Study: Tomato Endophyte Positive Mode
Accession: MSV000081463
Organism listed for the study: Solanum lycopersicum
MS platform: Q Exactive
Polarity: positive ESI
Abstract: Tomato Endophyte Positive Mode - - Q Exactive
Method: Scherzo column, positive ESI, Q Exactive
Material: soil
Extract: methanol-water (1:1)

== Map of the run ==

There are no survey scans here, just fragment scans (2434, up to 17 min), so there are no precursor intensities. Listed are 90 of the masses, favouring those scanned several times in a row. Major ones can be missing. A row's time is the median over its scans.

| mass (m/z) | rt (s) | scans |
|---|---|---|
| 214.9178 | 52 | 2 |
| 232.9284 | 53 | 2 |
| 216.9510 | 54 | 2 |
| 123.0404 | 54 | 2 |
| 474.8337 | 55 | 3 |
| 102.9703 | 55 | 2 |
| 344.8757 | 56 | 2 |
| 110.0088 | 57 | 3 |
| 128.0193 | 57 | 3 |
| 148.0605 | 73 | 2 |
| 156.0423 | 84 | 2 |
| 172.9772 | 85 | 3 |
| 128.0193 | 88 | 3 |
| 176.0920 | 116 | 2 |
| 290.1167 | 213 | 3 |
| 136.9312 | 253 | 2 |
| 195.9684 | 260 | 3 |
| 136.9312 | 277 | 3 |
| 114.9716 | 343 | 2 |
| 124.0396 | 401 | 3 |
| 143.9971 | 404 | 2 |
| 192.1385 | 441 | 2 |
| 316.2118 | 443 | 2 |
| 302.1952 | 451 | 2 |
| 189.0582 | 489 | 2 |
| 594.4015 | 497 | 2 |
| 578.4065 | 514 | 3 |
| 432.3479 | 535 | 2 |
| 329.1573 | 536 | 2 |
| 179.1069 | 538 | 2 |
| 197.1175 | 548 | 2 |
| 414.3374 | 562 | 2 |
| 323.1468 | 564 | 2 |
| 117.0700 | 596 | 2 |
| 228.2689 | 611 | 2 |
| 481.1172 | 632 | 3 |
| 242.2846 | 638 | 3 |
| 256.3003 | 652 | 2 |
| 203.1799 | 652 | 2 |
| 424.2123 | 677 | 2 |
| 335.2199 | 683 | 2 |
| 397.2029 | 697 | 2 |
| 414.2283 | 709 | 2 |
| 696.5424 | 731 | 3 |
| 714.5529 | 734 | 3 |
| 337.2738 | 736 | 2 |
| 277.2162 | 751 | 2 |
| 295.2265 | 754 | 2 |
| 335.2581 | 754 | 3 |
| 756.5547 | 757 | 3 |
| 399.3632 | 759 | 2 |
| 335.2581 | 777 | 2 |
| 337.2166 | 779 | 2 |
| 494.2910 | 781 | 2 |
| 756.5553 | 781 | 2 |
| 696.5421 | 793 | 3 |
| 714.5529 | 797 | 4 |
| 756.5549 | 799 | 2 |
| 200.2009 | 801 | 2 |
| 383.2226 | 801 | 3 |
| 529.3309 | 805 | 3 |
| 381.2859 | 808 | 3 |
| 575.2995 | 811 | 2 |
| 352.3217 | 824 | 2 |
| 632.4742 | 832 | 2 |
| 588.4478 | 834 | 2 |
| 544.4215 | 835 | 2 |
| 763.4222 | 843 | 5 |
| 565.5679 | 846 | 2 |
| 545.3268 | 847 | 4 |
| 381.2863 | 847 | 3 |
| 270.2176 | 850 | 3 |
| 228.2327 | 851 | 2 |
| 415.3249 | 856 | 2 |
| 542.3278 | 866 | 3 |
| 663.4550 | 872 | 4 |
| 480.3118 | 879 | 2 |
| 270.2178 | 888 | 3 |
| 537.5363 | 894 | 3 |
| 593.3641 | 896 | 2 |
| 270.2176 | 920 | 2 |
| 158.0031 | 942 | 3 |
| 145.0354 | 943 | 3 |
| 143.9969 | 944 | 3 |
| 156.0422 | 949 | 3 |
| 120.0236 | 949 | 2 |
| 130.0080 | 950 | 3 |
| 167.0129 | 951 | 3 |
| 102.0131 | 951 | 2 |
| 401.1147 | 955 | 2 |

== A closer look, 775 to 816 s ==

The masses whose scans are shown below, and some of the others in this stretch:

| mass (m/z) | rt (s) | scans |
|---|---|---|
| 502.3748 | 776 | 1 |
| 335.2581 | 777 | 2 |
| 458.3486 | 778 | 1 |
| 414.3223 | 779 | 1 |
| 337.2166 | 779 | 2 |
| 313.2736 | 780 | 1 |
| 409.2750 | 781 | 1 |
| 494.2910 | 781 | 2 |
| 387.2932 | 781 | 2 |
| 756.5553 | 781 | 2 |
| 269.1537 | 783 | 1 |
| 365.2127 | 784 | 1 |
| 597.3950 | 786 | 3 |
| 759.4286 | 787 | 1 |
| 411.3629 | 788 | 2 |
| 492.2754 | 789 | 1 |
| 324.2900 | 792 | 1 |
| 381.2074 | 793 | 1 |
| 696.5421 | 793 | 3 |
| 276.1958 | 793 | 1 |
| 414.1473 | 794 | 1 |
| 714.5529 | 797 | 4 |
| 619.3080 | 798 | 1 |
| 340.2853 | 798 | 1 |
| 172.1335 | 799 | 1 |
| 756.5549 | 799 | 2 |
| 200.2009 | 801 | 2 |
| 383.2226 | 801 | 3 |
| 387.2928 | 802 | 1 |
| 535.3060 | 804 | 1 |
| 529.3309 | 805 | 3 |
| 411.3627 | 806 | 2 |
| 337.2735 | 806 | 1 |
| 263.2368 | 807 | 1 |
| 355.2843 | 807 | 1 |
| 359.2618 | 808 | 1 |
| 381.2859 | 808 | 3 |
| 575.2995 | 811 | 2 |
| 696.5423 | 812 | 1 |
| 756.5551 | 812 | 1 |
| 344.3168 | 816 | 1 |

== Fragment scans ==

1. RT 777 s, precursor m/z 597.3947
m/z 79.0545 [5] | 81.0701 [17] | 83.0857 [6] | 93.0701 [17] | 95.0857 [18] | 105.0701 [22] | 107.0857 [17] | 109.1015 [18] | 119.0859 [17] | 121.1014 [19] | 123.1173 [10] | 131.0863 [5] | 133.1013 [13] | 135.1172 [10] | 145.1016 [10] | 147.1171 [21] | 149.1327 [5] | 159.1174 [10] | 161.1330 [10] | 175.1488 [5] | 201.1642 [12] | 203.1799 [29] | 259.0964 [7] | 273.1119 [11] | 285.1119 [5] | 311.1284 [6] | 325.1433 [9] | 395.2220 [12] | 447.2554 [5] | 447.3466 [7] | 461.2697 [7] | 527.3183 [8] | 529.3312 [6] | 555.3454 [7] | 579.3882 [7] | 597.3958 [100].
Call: Best ion formula, uncertain: C40H53O4+. (p = 0.78).
Peak assignments:
- m/z 597.3958 precursor
- m/z 555.3454 C37H47O4+ loss of C3H6
- m/z 529.3312 C35H45O4+ loss of C5H8
- m/z 527.3183 C35H43O4+ loss of C5H10
- m/z 461.2697 C30H37O4+
- m/z 447.3466 C28H47O4+
- m/z 447.2554 C29H35O4+
- m/z 395.2220 C25H31O4+
- m/z 325.1433 C20H21O4+
- m/z 311.1284 C19H19O4+
- m/z 285.1119 C17H17O4+
- m/z 273.1119 C16H17O4+
- m/z 259.0964 C15H15O4+
- m/z 203.1799 C15H23+
- m/z 201.1642 C15H21+
- m/z 175.1488 C13H19+
- m/z 161.1330 C12H17+
- m/z 159.1174 C12H15+
- m/z 149.1327 C11H17+
- m/z 147.1171 C11H15+
- m/z 145.1016 C11H13+
- m/z 135.1172 C10H15+
- m/z 133.1013 C10H13+
- m/z 131.0863 C10H11+
- m/z 123.1173 C9H15+
- m/z 121.1014 C9H13+
- m/z 119.0859 C9H11+
- m/z 109.1015 C8H13+
- m/z 107.0857 C8H11+
- m/z 105.0701 C8H9+
- m/z 95.0857 C7H11+
- m/z 93.0701 C7H9+
- m/z 83.0857 C6H11+
- m/z 81.0701 C6H9+
- m/z 79.0545 C6H7+

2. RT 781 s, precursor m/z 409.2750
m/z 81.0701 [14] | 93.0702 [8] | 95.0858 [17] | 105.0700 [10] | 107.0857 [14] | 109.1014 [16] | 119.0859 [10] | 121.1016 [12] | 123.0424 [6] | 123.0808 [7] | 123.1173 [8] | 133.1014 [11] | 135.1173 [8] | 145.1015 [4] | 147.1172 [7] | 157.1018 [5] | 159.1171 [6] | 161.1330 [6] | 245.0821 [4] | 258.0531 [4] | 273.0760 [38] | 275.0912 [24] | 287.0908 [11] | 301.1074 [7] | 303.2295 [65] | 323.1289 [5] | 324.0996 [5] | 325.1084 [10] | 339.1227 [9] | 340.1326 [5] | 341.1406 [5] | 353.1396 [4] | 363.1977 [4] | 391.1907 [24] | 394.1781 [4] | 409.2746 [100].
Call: Best ion formula, uncertain: C27H37O3+. This scan alone may not settle the call.

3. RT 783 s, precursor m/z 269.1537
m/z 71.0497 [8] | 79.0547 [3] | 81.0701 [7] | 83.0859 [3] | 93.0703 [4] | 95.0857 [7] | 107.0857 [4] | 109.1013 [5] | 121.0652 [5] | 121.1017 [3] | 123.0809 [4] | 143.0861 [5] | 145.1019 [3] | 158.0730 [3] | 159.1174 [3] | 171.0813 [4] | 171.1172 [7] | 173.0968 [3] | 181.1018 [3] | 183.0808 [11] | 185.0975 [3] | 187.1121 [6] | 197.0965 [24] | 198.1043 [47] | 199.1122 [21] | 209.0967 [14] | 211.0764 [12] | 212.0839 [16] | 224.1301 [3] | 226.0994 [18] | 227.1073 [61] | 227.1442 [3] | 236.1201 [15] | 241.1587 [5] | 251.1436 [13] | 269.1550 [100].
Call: Ion formula C18H21O2+; adduct and structure open. (p = 0.99).
Peak assignments:
- m/z 269.1550 precursor
- m/z 251.1436 C18H19O+ loss of H2O
- m/z 241.1587 C17H21O+ loss of CO
- m/z 236.1201 C17H16O+•
- m/z 227.1442 C16H19O+ loss of C2H2O
- m/z 227.1073 C15H15O2+ loss of C3H6
- m/z 226.0994 C15H14O2+•
- m/z 212.0839 C14H12O2+•
- m/z 211.0764 C14H11O2+ loss of C4H10
- m/z 209.0967 C15H13O+ loss of C3H8O
- m/z 199.1122 C14H15O+ loss of C4H6O
- m/z 198.1043 C14H14O+•
- m/z 197.0965 C14H13O+ loss of C4H8O
- m/z 187.1121 C13H15O+ loss of C5H6O
- m/z 183.0808 C13H11O+ loss of C5H10O
- m/z 181.1018 C14H13+ loss of C4H8O2
- m/z 173.0968 C12H13O+ loss of C6H8O
- m/z 171.1172 C13H15+ loss of C5H6O2
- m/z 171.0813 C12H11O+ loss of C6H10O
- m/z 159.1174 C12H15+
- m/z 145.1019 C11H13+
- m/z 143.0861 C11H11+
- m/z 123.0809 C8H11O+
- m/z 121.1017 C9H13+
- m/z 121.0652 C8H9O+
- m/z 109.1013 C8H13+
- m/z 107.0857 C8H11+
- m/z 95.0857 C7H11+
- m/z 93.0703 C7H9+
- m/z 83.0859 C6H11+
- m/z 81.0701 C6H9+
- m/z 79.0547 C6H7+
- m/z 71.0497 C4H7O+

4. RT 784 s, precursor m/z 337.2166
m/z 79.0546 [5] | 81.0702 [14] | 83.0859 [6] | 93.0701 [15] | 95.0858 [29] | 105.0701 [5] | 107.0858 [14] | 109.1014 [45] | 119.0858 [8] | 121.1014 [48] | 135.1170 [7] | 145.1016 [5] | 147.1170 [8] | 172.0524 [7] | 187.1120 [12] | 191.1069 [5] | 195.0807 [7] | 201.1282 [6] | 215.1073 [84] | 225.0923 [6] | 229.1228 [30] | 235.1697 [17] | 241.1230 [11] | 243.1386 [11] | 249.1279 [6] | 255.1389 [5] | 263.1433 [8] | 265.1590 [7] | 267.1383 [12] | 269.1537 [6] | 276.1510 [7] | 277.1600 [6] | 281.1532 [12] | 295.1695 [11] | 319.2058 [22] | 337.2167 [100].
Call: Ion formula C23H29O2+; adduct and structure open. (p = 0.98).
Peak assignments:
- m/z 337.2167 precursor
- m/z 319.2058 C23H27O+ loss of H2O
- m/z 295.1695 C20H23O2+ loss of C3H6
- m/z 281.1532 C19H21O2+ loss of C4H8
- m/z 277.1600 C20H21O+ loss of C3H8O
- m/z 269.1537 C18H21O2+ loss of C5H8
- m/z 267.1383 C18H19O2+ loss of C5H10
- m/z 265.1590 C19H21O+ loss of C4H8O
- m/z 263.1433 C19H19O+ loss of C4H10O
- m/z 255.1389 C17H19O2+ loss of C6H10
- m/z 249.1279 C18H17O+ loss of C5H12O
- m/z 243.1386 C16H19O2+ loss of C7H10
- m/z 241.1230 C16H17O2+ loss of C7H12
- m/z 235.1697 C15H23O2+
- m/z 229.1228 C15H17O2+
- m/z 225.0923 C15H13O2+
- m/z 215.1073 C14H15O2+
- m/z 201.1282 C14H17O+
- m/z 195.0807 C14H11O+
- m/z 191.1069 C12H15O2+
- m/z 187.1120 C13H15O+
- m/z 147.1170 C11H15+
- m/z 145.1016 C11H13+
- m/z 135.1170 C10H15+
- m/z 121.1014 C9H13+
- m/z 119.0858 C9H11+
- m/z 109.1014 C8H13+
- m/z 107.0858 C8H11+
- m/z 105.0701 C8H9+
- m/z 95.0858 C7H11+
- m/z 93.0701 C7H9+
- m/z 83.0859 C6H11+
- m/z 81.0702 C6H9+
- m/z 79.0546 C6H7+

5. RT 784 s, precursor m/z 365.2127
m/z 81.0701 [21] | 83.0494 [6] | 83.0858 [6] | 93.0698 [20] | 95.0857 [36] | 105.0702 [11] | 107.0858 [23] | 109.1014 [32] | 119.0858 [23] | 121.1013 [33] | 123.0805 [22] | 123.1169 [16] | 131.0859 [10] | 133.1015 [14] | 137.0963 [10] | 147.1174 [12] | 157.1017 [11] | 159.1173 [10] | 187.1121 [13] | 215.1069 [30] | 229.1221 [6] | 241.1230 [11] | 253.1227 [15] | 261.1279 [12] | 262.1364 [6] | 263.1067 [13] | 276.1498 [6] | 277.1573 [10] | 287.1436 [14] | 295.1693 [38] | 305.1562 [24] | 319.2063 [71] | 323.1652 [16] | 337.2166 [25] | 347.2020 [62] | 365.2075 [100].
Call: Losses from the precursor: H2O to 347.2020, C3H6 to 323.1652, CH2O2 to 319.2063. Tentative formulas, best first: C24H29O3+ 0.86. If C24H29O3+: peaks explained: 347.2020 C24H27O2+, 337.2166 C23H29O2+, 323.1652 C21H23O3+, 319.2063 C23H27O+, 295.1693 C20H23O2+, 287.1436 C21H19O+, 263.1067 C18H15O2+, 261.1279 C19H17O+, 253.1227 C17H17O2+, 241.1230 C16H17O2+, 229.1221 C15H17O2+, 215.1069 C14H15O2+, 187.1121 C13H15O+, 159.1173 C12H15+, 157.1017 C12H13+, 147.1174 C11H15+, 137.0963 C9H13O+, 133.1015 C10H13+, 131.0859 C10H11+, 123.1169 C9H15+, 123.0805 C8H11O+, 121.1013 C9H13+, 119.0858 C9H11+, 109.1014 C8H13+, 107.0858 C8H11+, 105.0702 C8H9+, 95.0857 C7H11+, 93.0698 C7H9+, 83.0858 C6H11+, 83.0494 C5H7O+, 81.0701 C6H9+. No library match. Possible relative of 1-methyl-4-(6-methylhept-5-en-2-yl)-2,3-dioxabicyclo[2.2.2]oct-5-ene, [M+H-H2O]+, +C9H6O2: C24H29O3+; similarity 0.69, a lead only.

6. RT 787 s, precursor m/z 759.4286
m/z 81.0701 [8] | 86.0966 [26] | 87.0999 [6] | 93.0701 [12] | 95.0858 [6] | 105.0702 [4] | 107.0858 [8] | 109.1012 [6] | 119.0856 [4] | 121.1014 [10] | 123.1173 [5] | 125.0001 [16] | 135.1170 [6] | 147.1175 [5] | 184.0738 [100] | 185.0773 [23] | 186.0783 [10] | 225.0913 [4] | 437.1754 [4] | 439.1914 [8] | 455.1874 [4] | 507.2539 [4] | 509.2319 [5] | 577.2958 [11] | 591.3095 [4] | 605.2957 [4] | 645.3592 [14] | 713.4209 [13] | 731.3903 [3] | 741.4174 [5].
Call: Losses from the precursor: CH2O2 to 713.4209. Low-mass fragments fit 147.1175 C11H15+, 135.1170 C10H15+, 121.1014 C9H13+, 109.1012 C8H13+, 107.0858 C8H11+, 95.0858 C7H11+, 93.0701 C7H9+, 86.0966 C5H12N+, 81.0701 C6H9+. Formula: undetermined. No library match.

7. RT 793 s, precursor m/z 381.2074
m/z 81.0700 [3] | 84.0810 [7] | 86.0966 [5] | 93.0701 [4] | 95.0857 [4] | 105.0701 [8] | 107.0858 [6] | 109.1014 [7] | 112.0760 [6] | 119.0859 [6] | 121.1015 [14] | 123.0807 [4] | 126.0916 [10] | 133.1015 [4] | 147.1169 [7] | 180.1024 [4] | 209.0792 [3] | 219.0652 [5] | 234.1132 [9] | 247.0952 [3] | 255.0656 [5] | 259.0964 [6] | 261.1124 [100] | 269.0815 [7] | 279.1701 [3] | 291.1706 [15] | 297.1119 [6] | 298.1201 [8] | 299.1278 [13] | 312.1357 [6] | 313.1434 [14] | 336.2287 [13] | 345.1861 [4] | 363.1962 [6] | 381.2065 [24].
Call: Low-mass fragments fit 147.1169 C11H15+, 121.1015 C9H13+, 119.0859 C9H11+, 112.0760 C6H10NO+, 109.1014 C8H13+, 107.0858 C8H11+, 105.0701 C8H9+, 86.0966 C5H12N+, 84.0810 C5H10N+. Formula: undetermined. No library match.

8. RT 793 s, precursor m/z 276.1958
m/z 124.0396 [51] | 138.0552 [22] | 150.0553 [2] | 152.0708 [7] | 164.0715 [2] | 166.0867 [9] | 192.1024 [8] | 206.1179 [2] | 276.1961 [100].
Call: Ion C17H26NO2+, likely [M+H]+ of C17H25NO2; structure open. (p = 0.92).
Chance of each structure for C17H25NO2 [M+H]+:
- CCC1Oc2cc[nH]c(=O)c2C2C(C)CC(C)CC12C, p=20%
- CC1CC(C)C2c3c(ccn(O)c3=O)CC(C)C2(C)C1, p=9%
- other, p=71%
Peak assignments:
- m/z 276.1961 precursor
- m/z 206.1179 C12H16NO2+ loss of C5H10
- m/z 192.1024 C11H14NO2+ loss of C6H12
- m/z 166.0867 C9H12NO2+
- m/z 164.0715 C9H10NO2+
- m/z 152.0708 C8H10NO2+
- m/z 138.0552 C7H8NO2+
- m/z 124.0396 C6H6NO2+

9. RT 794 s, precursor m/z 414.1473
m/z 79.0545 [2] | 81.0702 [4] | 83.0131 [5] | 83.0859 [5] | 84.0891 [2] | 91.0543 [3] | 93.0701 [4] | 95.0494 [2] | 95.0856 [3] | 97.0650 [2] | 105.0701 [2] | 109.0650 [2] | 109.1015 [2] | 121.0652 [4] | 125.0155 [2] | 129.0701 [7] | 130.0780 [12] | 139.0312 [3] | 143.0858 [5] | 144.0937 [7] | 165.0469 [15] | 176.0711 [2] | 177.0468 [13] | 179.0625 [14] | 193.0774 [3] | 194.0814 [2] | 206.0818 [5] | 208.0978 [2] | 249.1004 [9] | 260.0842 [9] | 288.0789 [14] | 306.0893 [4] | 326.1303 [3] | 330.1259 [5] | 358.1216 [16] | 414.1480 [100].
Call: Best ion formula, uncertain: C23H25ClNO4+. (p = 0.64).
Peak assignments:
- m/z 414.1480 precursor
- m/z 358.1216 C20H21ClNO3+ loss of C3H4O
- m/z 330.1259 C19H21ClNO2+ loss of C4H4O2
- m/z 326.1303 C20H21ClNO+ loss of C3H4O3
- m/z 306.0893 C16H17ClNO3+
- m/z 288.0789 C16H15ClNO2+
- m/z 260.0842 C15H15ClNO+
- m/z 249.1004 C13H15NO4+•
- m/z 208.0978 C11H14NO3+
- m/z 206.0818 C11H12NO3+
- m/z 194.0814 C10H12NO3+
- m/z 193.0774 C12H14Cl+
- m/z 179.0625 C11H12Cl+
- m/z 177.0468 C11H10Cl+
- m/z 176.0711 C10H10NO2+
- m/z 165.0469 C10H10Cl+
- m/z 144.0937 C11H12+•
- m/z 143.0858 C11H11+
- m/z 139.0312 C8H8Cl+
- m/z 130.0780 C10H10+•
- m/z 129.0701 C10H9+
- m/z 125.0155 C7H6Cl+
- m/z 121.0652 C8H9O+
- m/z 109.1015 C8H13+
- m/z 109.0650 C7H9O+
- m/z 105.0701 C8H9+
- m/z 97.0650 C6H9O+
- m/z 95.0856 C7H11+
- m/z 95.0494 C6H7O+
- m/z 93.0701 C7H9+
- m/z 91.0543 C7H7+
- m/z 83.0859 C6H11+
- m/z 83.0131 C4H3O2+
- m/z 81.0702 C6H9+
- m/z 79.0545 C6H7+

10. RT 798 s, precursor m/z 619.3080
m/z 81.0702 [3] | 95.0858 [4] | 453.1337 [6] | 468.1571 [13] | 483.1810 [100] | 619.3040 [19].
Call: Tentative formulas, best first: C40H43O6+ 0.10. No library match.

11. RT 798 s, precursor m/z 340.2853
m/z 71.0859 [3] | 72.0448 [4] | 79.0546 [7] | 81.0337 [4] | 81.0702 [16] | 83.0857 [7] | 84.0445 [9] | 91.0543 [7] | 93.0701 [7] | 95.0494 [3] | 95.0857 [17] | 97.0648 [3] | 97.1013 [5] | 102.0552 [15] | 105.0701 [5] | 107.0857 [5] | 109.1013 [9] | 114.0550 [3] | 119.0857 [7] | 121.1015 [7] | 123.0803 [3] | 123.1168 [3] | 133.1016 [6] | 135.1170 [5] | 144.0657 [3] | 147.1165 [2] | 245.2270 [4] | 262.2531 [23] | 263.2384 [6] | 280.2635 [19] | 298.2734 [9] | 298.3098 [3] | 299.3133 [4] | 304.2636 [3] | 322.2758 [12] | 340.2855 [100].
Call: Ion formula C20H38NO3+; adduct and structure open. (p = 1.00).
Peak assignments:
- m/z 340.2855 precursor
- m/z 322.2758 C20H36NO2+ loss of H2O
- m/z 304.2636 C20H34NO+ loss of 2 H2O
- m/z 298.2734 C18H36NO2+ loss of C2H2O
- m/z 280.2635 C18H34NO+ loss of C2H4O2
- m/z 263.2384 C18H31O+ loss of C2H7NO2
- m/z 262.2531 C18H32N+ loss of C2H6O3
- m/z 245.2270 C18H29+
- m/z 147.1165 C11H15+
- m/z 144.0657 C6H10NO3+
- m/z 135.1170 C10H15+
- m/z 133.1016 C10H13+
- m/z 123.1168 C9H15+
- m/z 123.0803 C8H11O+
- m/z 121.1015 C9H13+
- m/z 119.0857 C9H11+
- m/z 114.0550 C5H8NO2+
- m/z 109.1013 C8H13+
- m/z 107.0857 C8H11+
- m/z 105.0701 C8H9+
- m/z 102.0552 C4H8NO2+
- m/z 97.1013 C7H13+
- m/z 97.0648 C6H9O+
- m/z 95.0857 C7H11+
- m/z 95.0494 C6H7O+
- m/z 93.0701 C7H9+
- m/z 91.0543 C7H7+
- m/z 84.0445 C4H6NO+
- m/z 83.0857 C6H11+
- m/z 81.0702 C6H9+
- m/z 81.0337 C5H5O+
- m/z 79.0546 C6H7+
- m/z 72.0448 C3H6NO+
- m/z 71.0859 C5H11+

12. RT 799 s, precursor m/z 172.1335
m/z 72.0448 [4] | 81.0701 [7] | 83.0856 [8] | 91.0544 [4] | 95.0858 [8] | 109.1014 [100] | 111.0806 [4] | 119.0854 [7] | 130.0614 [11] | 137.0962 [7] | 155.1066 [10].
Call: Ion C9H18NO2+, likely [M+NH4]+ of C9H14O2; structure open. (p = 0.83).
Peak assignments:
- m/z 155.1066 C9H15O2+ loss of NH3
- m/z 137.0962 C9H13O+ loss of H2O + NH3
- m/z 119.0854 C9H11+ loss of 2 H2O + NH3
- m/z 111.0806 C7H11O+ loss of C2H7NO
- m/z 109.1014 C8H13+ loss of CH5NO2
- m/z 95.0858 C7H11+ loss of C2H7NO2
- m/z 91.0544 C7H7+
- m/z 83.0856 C6H11+ loss of C3H7NO2
- m/z 81.0701 C6H9+ loss of C3H9NO2

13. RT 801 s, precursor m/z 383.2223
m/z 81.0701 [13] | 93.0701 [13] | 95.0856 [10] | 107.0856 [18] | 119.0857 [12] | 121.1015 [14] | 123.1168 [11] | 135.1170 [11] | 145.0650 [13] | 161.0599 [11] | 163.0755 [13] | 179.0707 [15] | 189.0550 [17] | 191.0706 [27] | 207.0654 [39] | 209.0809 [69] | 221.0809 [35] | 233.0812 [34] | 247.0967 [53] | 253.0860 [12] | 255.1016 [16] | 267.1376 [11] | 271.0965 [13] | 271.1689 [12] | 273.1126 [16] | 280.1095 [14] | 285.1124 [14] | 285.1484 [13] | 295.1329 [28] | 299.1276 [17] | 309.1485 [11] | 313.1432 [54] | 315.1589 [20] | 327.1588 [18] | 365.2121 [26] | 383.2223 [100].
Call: Precursor ion composition C24H31O4+; no structure assigned.
Peak assignments:
- m/z 383.2223 precursor
- m/z 365.2121 C24H29O3+ loss of H2O
- m/z 327.1588 C20H23O4+ loss of C4H8
- m/z 315.1589 C19H23O4+ loss of C5H8
- m/z 313.1432 C19H21O4+ loss of C5H10
- m/z 309.1485 C20H21O3+ loss of C4H10O
- m/z 299.1276 C18H19O4+ loss of C6H12
- m/z 295.1329 C19H19O3+ loss of C5H12O
- m/z 285.1484 C18H21O3+ loss of C6H10O
- m/z 285.1124 C17H17O4+ loss of C7H14
- m/z 280.1095 C18H16O3+•
- m/z 273.1126 C16H17O4+
- m/z 271.1689 C18H23O2+
- m/z 271.0965 C16H15O4+
- m/z 267.1376 C18H19O2+
- m/z 255.1016 C16H15O3+
- m/z 253.0860 C16H13O3+
- m/z 247.0967 C14H15O4+
- m/z 233.0812 C13H13O4+
- m/z 221.0809 C12H13O4+
- m/z 209.0809 C11H13O4+
- m/z 207.0654 C11H11O4+
- m/z 191.0706 C11H11O3+
- m/z 189.0550 C11H9O3+
- m/z 179.0707 C10H11O3+
- m/z 163.0755 C10H11O2+
- m/z 161.0599 C10H9O2+
- m/z 145.0650 C10H9O+
- m/z 135.1170 C10H15+
- m/z 123.1168 C9H15+
- m/z 121.1015 C9H13+
- m/z 119.0857 C9H11+
- m/z 107.0856 C8H11+
- m/z 95.0856 C7H11+
- m/z 93.0701 C7H9+
- m/z 81.0701 C6H9+

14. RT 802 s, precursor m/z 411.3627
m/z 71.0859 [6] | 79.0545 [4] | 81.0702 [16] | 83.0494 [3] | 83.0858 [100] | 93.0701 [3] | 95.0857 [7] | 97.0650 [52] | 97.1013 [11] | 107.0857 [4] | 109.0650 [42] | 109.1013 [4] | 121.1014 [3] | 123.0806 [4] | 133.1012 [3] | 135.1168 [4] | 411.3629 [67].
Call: [M+H]+ of C29H46O; best candidate, uncertain: Stigmasta-4,22-dien-3-one, CCC(C=CC(C)C1CCC2C3CCC4=CC(=O)CCC4(C)C3CCC12C)C(C)C. (p = 0.55). Class: Steroids and steroid derivatives.
Chance of each structure for C29H46O [M+H]+:
- Stigmasta-4,22-dien-3-one, CCC(C=CC(C)C1CCC2C3CCC4=CC(=O)CCC4(C)C3CCC12C)C(C)C, p=55%
- other, p=45%
Peak assignments:
- m/z 411.3629 precursor
- m/z 109.0650 C7H9O+
- m/z 97.1013 C7H13+
- m/z 97.0650 C6H9O+
- m/z 95.0857 C7H11+
- m/z 83.0858 C6H11+
- m/z 81.0702 C6H9+
- m/z 71.0859 C5H11+

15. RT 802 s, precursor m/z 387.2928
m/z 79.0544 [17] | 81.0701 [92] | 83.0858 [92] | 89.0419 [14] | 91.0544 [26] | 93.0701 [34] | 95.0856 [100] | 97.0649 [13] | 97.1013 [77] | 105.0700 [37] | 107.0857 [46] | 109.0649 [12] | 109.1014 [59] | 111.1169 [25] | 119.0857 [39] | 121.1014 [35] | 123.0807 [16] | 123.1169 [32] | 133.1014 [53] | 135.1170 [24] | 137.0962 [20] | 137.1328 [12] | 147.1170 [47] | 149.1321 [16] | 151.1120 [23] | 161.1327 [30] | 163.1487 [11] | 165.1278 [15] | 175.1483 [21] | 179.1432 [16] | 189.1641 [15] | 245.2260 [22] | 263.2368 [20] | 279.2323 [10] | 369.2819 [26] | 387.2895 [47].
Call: Losses from the precursor: H2O to 369.2819. Tentative formulas, best first: C22H43O3S+ 0.55. If C22H43O3S+: fragment formulas: 369.2819 C22H41O2S+, 279.2323 C18H31O2+, 263.2368 C18H31O+, 189.1641 C14H21+, 179.1432 C12H19O+, 175.1483 C13H19+, 165.1278 C11H17O+, 163.1487 C12H19+, 161.1327 C12H17+, 151.1120 C10H15O+, 149.1321 C11H17+, 147.1170 C11H15+, 137.1328 C10H17+, 137.0962 C9H13O+, 135.1170 C10H15+, 133.1014 C10H13+, 123.1169 C9H15+, 123.0807 C8H11O+, 121.1014 C9H13+, 119.0857 C9H11+, 111.1169 C8H15+, 109.1014 C8H13+, 109.0649 C7H9O+, 107.0857 C8H11+, 105.0700 C8H9+, 97.1013 C7H13+, 97.0649 C6H9O+, 95.0856 C7H11+, 93.0701 C7H9+, 91.0544 C7H7+, 89.0419 C4H9S+, 83.0858 C6H11+, 81.0701 C6H9+, 79.0544 C6H7+. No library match.

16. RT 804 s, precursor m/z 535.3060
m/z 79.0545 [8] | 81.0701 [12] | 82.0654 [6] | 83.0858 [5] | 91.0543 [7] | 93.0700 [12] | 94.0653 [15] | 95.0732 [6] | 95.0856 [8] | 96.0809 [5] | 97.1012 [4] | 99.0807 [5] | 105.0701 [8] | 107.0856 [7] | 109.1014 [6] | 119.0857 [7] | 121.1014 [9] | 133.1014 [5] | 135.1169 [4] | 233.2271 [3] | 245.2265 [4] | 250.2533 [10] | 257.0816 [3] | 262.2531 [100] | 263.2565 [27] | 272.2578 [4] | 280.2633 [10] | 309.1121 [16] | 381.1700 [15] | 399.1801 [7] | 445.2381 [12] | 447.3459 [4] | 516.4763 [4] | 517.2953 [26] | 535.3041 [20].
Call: Level 4: C27H35FN10O | [M+H]+.
Peak assignments:
- m/z 535.3041 precursor
- m/z 517.2953 C27H34FN10+ loss of H2O
- m/z 445.2381 C25H28FN7+•
- m/z 399.1801 C17H20FN10O+
- m/z 381.1700 C17H18FN10+
- m/z 309.1121 C15H12FN7+•
- m/z 250.2533 C17H32N+
- m/z 245.2265 C18H29+
- m/z 135.1169 C10H15+
- m/z 133.1014 C10H13+
- m/z 121.1014 C9H13+
- m/z 119.0857 C9H11+
- m/z 109.1014 C8H13+
- m/z 107.0856 C8H11+
- m/z 105.0701 C8H9+
- m/z 99.0807 C6H11O+
- m/z 96.0809 C6H10N+
- m/z 95.0856 C7H11+
- m/z 94.0653 C6H8N+
- m/z 93.0700 C7H9+
- m/z 91.0543 C7H7+
- m/z 83.0858 C6H11+
- m/z 82.0654 C5H8N+
- m/z 81.0701 C6H9+
- m/z 79.0545 C6H7+

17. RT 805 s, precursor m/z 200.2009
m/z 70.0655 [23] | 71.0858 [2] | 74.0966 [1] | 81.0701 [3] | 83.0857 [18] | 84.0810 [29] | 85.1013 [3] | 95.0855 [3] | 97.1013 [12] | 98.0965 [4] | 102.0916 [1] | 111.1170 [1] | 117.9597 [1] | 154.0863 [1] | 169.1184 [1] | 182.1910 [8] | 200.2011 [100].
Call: Ion C12H26NO+, likely [M+H]+ of C12H25NO; structure open. (p = 0.86).
Peak assignments:
- m/z 200.2011 precursor
- m/z 182.1910 C12H24N+ loss of H2O
- m/z 111.1170 C8H15+ loss of C4H11NO
- m/z 102.0916 C5H12NO+ loss of C7H14
- m/z 98.0965 C6H12N+
- m/z 97.1013 C7H13+
- m/z 95.0855 C7H11+
- m/z 85.1013 C6H13+
- m/z 84.0810 C5H10N+
- m/z 83.0857 C6H11+
- m/z 81.0701 C6H9+
- m/z 71.0858 C5H11+
- m/z 70.0655 C4H8N+

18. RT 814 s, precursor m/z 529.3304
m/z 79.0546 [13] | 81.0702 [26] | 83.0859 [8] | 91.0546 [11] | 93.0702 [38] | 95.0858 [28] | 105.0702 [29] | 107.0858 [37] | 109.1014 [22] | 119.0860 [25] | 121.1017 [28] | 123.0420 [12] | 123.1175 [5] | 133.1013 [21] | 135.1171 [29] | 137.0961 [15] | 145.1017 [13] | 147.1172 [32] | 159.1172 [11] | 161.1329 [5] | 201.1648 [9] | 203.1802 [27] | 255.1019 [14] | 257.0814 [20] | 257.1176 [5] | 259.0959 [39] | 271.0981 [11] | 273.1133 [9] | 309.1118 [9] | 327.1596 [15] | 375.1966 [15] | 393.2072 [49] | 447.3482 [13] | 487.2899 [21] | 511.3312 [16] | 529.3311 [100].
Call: Low-mass fragments fit 161.1329 C12H17+, 159.1172 C12H15+, 147.1172 C11H15+, 145.1017 C11H13+, 135.1171 C10H15+, 133.1013 C10H13+, 123.1175 C9H15+, 121.1017 C9H13+, 119.0860 C9H11+, 109.1014 C8H13+, 107.0858 C8H11+, 105.0702 C8H9+, 95.0858 C7H11+, 93.0702 C7H9+, 91.0546 C7H7+, 83.0859 C6H11+, 81.0702 C6H9+, 79.0546 C6H7+. Possible markers: 91.0546 (benzyl or tropylium). Tentative formulas, best first: C35H45O4+ 0.46. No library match.

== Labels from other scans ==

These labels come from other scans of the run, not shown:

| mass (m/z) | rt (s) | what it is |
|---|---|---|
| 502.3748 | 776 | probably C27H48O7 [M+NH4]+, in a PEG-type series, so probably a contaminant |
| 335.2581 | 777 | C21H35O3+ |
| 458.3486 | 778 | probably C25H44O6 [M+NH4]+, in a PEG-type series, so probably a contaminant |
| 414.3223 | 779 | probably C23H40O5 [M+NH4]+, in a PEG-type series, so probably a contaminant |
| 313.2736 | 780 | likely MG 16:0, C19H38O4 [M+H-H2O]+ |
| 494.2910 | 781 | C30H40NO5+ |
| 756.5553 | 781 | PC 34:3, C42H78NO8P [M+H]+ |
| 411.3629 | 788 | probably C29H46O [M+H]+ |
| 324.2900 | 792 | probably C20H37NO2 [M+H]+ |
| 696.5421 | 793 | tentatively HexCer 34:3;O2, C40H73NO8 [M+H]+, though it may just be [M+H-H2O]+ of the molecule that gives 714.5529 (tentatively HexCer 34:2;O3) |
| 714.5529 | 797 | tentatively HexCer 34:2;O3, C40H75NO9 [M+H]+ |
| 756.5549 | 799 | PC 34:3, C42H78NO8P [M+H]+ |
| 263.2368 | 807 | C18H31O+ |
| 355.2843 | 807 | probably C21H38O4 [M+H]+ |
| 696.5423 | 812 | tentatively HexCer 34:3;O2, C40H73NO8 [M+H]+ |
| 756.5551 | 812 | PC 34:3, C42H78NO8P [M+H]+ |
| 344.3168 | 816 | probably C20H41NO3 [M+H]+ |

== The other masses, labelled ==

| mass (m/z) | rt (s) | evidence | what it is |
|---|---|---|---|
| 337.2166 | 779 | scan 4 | C23H29O2+ |
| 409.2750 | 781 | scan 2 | tentatively C27H37O3+ |
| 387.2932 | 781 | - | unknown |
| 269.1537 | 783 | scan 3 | C18H21O2+ |
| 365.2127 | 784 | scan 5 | unknown |
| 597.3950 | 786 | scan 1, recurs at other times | tentatively C40H53O4+ (perhaps background, or a peak's tail) |
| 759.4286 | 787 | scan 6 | unknown |
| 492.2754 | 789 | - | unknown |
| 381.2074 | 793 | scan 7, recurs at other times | unknown (perhaps background, or a peak's tail) |
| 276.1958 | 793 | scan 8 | probably C17H25NO2 [M+H]+ |
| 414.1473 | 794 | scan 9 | tentatively C23H25ClNO4+ |
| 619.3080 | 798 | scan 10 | unknown |
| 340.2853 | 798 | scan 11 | C20H38NO3+ |
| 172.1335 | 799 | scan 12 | probably C9H14O2 [M+NH4]+ |
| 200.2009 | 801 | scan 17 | probably C12H25NO [M+H]+ |
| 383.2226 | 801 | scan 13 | C24H31O4+ |
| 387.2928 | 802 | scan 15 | unknown |
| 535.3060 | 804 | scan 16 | probably C27H35FN10O [M+H]+ |
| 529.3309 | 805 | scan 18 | unknown |
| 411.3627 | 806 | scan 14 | tentatively Stigmasta-4,22-dien-3-one, C29H46O [M+H]+ |
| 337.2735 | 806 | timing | probably [M+H-H2O]+ of the molecule that gives 355.2843 (C21H38O4) |
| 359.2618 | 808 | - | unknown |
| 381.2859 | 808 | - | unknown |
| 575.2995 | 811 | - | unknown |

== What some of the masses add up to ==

- At 807 s, 2 masses probably come from one molecule, C21H38O4: 355.2843 [M+H]+ and 337.2735 [M+H-H2O]+.